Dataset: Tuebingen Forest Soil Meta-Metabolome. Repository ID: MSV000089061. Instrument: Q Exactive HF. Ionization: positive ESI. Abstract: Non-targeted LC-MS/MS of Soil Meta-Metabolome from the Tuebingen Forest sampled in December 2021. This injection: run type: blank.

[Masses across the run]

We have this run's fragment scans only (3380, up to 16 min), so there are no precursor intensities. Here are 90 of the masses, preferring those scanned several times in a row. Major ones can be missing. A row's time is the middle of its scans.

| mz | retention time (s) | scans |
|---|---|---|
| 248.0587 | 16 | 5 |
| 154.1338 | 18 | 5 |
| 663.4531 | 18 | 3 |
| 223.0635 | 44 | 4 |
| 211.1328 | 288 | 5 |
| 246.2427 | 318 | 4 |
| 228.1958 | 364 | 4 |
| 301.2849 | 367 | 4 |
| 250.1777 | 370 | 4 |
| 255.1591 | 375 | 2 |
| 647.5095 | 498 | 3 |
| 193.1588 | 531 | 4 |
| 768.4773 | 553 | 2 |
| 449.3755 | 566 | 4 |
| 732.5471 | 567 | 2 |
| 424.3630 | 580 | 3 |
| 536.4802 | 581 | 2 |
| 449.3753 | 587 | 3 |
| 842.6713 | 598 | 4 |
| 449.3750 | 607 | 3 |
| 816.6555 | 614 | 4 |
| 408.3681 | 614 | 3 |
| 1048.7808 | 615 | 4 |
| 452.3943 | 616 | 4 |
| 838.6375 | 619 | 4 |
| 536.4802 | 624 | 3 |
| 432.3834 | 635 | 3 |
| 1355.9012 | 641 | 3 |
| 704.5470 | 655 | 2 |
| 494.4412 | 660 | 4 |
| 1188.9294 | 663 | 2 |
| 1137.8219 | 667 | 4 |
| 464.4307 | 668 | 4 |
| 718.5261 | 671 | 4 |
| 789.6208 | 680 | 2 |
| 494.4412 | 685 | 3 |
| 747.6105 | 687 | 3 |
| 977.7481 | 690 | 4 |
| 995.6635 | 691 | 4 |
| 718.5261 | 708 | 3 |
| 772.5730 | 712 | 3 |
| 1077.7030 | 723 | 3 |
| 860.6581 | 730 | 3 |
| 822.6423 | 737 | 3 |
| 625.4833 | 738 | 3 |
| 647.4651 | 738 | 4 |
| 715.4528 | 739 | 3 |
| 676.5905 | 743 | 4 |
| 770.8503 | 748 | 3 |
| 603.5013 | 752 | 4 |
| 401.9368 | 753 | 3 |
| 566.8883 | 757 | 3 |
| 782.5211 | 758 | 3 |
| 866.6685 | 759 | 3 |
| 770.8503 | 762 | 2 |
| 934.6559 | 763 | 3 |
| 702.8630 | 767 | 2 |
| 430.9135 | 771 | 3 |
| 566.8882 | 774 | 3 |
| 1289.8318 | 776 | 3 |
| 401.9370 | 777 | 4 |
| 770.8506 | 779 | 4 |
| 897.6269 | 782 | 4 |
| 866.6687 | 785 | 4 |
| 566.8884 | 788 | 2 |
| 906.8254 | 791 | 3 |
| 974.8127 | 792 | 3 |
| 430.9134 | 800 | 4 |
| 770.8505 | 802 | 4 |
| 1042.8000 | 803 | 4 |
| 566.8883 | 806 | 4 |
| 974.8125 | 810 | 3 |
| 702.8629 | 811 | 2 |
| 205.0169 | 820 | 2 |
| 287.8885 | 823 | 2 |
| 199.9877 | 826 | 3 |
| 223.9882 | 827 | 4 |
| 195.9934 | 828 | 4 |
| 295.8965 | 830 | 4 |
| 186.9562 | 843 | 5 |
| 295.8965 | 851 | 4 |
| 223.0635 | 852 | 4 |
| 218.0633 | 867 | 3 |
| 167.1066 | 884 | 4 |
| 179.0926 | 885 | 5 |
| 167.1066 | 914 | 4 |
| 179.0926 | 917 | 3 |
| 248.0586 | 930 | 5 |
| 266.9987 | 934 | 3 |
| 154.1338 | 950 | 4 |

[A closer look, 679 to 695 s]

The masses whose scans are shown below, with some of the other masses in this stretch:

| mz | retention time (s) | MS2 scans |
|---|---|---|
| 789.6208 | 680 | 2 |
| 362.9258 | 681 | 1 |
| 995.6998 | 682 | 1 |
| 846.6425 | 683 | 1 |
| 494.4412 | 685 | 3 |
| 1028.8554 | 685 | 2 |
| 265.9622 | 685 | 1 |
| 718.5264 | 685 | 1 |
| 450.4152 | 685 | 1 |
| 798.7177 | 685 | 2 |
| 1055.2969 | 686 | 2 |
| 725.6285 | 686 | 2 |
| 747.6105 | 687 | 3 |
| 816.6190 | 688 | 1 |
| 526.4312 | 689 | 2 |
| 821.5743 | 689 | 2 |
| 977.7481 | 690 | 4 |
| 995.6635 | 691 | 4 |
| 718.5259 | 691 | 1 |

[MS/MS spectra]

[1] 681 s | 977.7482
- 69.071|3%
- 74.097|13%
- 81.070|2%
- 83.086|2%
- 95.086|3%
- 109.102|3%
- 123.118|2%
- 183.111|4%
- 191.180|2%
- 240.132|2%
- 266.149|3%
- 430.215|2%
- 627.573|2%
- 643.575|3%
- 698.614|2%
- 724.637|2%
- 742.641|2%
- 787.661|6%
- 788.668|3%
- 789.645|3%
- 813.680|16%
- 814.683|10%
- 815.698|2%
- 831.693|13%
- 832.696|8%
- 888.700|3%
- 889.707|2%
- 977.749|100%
Reads as siloxane background ion. This scan alone may not settle the call.

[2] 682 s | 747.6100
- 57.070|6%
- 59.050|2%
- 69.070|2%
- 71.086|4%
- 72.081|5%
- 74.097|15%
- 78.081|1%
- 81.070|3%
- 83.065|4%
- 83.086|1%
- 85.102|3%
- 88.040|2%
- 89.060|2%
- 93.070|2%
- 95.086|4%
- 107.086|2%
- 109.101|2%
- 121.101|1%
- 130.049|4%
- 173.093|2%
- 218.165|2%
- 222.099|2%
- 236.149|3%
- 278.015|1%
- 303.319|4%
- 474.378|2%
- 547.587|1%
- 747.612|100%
Small ions: 173.093 C7H13N2O3+, 109.101 C8H13+, 107.086 C8H11+, 95.086 C7H11+, 93.070 C7H9+, 89.060 C4H9O2+, 88.040 C3H6NO2+, 85.102 C6H13+, 83.086 C6H11+, 81.070 C6H9+, 74.097 C4H12N+, 72.081 C4H10N+, 71.086 C5H11+, 69.070 C5H9+, 59.050 C3H7O+, 57.070 C4H9+.

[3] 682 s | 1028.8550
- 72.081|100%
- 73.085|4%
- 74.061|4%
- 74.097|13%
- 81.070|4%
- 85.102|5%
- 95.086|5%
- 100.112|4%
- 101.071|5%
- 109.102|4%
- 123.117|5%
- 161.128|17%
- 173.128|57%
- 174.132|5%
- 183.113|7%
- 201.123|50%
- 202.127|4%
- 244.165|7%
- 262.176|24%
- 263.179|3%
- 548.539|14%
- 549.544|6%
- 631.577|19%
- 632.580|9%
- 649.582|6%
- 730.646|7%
Small ions: 101.071 C4H9N2O+, 74.097 C4H12N+, 72.081 C4H10N+.

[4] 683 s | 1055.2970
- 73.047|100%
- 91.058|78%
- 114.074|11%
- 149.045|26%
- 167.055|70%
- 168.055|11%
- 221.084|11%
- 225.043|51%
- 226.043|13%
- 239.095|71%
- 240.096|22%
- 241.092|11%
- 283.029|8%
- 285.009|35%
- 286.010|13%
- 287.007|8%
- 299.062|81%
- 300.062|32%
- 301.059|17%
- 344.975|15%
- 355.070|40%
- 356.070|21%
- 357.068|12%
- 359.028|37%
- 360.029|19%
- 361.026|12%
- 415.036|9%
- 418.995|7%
Reads as siloxane background ion.

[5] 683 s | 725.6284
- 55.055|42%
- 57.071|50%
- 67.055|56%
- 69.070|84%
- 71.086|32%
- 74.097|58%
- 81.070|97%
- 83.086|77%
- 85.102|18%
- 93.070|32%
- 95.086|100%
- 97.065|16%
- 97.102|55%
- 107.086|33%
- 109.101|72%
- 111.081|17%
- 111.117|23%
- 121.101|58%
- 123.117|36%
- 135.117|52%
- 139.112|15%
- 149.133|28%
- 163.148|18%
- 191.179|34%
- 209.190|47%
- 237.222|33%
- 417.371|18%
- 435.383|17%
Small ions: 149.133 C11H17+, 139.112 C9H15O+, 135.117 C10H15+, 123.117 C9H15+, 121.101 C9H13+, 111.117 C8H15+, 111.081 C7H11O+, 109.101 C8H13+, 107.086 C8H11+, 97.102 C7H13+, 97.065 C6H9O+, 95.086 C7H11+, 93.070 C7H9+, 85.102 C6H13+, 83.086 C6H11+, 81.070 C6H9+, 74.097 C4H12N+, 71.086 C5H11+, 69.070 C5H9+, 67.055 C5H7+, 57.071 C4H9+.

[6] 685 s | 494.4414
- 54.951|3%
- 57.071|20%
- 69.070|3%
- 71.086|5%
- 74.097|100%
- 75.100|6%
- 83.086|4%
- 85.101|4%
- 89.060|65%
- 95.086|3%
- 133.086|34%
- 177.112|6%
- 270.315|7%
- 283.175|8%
Tentative composition C27H60NO6+.
Peaks: 57.071 C4H9+; 71.086 C5H11+; 83.086 C6H11+

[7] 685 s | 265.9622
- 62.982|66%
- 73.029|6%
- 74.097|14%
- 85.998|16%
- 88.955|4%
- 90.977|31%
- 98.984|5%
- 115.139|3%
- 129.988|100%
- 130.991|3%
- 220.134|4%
Reads as inorganic or metal-containing ion.

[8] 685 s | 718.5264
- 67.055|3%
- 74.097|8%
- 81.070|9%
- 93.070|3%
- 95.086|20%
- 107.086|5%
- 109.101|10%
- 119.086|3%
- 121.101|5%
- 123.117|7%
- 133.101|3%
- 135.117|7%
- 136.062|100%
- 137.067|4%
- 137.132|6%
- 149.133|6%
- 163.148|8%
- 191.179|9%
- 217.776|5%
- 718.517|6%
Tentative composition C43H68N5O4+.
Peaks: 74.097 C4H12N+; 81.070 C6H9+; 95.086 C7H11+; 107.086 C8H11+; 109.101 C8H13+; 121.101 C9H13+; 123.117 C9H15+; 135.117 C10H15+; 137.132 C10H17+; 149.133 C11H17+; 163.148 C12H19+

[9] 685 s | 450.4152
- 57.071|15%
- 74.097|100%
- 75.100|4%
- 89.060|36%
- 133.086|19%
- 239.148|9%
Tentative composition C25H56NO5+.
Peaks: 57.071 C4H9+

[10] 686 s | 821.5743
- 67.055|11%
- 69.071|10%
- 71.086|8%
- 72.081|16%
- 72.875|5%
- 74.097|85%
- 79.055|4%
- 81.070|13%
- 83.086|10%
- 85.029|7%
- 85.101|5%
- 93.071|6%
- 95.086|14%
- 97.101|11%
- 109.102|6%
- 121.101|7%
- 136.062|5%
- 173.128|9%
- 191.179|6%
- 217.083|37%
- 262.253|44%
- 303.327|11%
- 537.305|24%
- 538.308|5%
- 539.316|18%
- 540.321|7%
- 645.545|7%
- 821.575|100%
Tentative composition C42H86KO12+. This ion alone may not settle the call.

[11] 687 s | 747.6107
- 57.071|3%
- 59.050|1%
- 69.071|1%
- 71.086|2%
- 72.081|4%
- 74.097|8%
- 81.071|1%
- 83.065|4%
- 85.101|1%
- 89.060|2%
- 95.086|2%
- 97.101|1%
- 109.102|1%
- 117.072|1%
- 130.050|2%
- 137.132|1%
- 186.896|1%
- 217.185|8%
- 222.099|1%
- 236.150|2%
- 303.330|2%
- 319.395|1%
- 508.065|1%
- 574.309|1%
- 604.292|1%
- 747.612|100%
Small ions: 109.102 C8H13+, 97.101 C7H13+, 95.086 C7H11+, 89.060 C4H9O2+, 85.101 C6H13+, 81.071 C6H9+, 74.097 C4H12N+, 72.081 C4H10N+. Commonly read as 89.060 (polyethylene glycol unit), though other structures fit.

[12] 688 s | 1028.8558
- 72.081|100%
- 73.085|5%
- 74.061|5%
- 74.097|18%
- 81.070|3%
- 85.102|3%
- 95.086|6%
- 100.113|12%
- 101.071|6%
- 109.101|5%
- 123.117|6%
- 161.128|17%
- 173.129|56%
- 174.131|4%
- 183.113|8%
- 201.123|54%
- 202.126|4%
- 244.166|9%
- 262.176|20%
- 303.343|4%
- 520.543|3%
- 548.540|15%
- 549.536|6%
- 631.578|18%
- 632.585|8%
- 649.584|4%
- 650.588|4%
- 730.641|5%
Small ions: 173.129 C8H17N2O2+, 161.128 C7H17N2O2+, 123.117 C9H15+, 109.101 C8H13+, 101.071 C4H9N2O+, 100.113 C6H14N+, 95.086 C7H11+, 74.097 C4H12N+, 74.061 C3H8NO+, 72.081 C4H10N+.

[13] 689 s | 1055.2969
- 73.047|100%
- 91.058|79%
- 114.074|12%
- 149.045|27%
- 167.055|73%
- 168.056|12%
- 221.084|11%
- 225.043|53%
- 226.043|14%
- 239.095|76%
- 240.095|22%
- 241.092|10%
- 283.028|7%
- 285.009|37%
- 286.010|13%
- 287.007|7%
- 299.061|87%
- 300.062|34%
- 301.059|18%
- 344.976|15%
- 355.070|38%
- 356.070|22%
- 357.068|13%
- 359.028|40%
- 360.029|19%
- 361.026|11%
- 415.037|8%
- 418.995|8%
Reads as siloxane background ion.

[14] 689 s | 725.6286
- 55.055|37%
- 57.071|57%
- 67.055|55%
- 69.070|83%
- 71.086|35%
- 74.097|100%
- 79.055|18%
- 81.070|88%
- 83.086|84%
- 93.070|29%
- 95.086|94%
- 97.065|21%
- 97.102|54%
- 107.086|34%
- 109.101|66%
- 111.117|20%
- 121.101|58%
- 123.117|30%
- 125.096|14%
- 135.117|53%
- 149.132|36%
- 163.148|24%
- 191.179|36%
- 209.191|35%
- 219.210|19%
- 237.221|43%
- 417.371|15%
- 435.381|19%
Small ions: 125.096 C8H13O+, 123.117 C9H15+, 121.101 C9H13+, 111.117 C8H15+, 109.101 C8H13+, 107.086 C8H11+, 97.102 C7H13+, 97.065 C6H9O+, 95.086 C7H11+, 93.070 C7H9+, 83.086 C6H11+, 81.070 C6H9+, 79.055 C6H7+, 74.097 C4H12N+, 71.086 C5H11+, 69.070 C5H9+, 67.055 C5H7+, 57.071 C4H9+.

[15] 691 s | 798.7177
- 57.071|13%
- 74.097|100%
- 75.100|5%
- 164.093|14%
Tentative composition C48H96NO7+.
Peaks: 57.071 C4H9+; 164.093 C6H14NO4+

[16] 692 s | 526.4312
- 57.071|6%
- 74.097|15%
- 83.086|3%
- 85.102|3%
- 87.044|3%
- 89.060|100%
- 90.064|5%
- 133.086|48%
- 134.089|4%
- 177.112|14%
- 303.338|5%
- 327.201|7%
Tentative composition C27H60NO8+. Likely class: Organooxygen compounds.
Peaks: 57.071 C4H9+
Possible structures for C27H56O8 [M+NH4]+ (probability): CCCCCCCCCCCCCOCCOCCOCCOCCOCCOCCOCCO: 0.24; CC(C)CCCCCCCCCCOCCOCCOCCOCCOCCOCCOCCO: 0.03; CCCCCCCCCCCC(C)OCCOCCOCCOCCOCCOCCOCCO (in silico): 0.03; not listed: 0.70

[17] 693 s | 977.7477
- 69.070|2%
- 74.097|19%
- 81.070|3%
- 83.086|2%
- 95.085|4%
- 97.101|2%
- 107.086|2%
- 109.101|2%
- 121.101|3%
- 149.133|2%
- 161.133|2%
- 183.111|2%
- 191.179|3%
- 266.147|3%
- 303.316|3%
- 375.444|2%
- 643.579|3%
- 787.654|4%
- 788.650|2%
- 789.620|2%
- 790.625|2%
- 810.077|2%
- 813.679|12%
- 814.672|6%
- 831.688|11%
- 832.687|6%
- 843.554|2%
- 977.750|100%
Reads as siloxane background ion. This scan alone may not settle the call.

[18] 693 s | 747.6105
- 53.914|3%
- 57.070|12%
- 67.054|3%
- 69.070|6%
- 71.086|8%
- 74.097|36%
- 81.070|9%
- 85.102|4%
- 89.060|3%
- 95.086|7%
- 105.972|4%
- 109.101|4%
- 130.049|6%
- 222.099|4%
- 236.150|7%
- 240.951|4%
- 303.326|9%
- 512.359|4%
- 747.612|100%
Small ions: 95.086 C7H11+, 89.060 C4H9O2+, 85.102 C6H13+, 81.070 C6H9+, 74.097 C4H12N+, 71.086 C5H11+, 69.070 C5H9+, 67.054 C5H7+, 57.070 C4H9+.

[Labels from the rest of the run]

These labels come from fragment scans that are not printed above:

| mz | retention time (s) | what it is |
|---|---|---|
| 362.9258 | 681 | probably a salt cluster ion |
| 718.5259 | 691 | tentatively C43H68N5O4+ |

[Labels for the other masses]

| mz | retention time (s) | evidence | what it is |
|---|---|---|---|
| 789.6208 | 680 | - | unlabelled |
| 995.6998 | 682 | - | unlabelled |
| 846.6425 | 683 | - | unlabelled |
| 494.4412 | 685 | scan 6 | tentatively C27H60NO6+ |
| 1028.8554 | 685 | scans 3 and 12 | unlabelled |
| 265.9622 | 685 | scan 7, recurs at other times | probably an inorganic or metal-containing ion (perhaps background, or a peak's tail) |
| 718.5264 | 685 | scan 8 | tentatively C43H68N5O4+ |
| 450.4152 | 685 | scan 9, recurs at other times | tentatively C25H56NO5+ (perhaps background, or a peak's tail) |
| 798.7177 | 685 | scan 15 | tentatively C48H96NO7+ |
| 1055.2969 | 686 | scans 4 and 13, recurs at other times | probably a siloxane background ion (perhaps background, or a peak's tail) |
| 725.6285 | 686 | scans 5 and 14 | unlabelled |
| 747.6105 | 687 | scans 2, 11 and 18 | unlabelled |
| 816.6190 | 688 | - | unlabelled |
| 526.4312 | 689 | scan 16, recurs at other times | tentatively C27H60NO8+ (perhaps background, or a peak's tail) |
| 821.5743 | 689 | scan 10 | tentatively C42H86KO12+ |
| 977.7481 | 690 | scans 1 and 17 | probably a siloxane background ion |
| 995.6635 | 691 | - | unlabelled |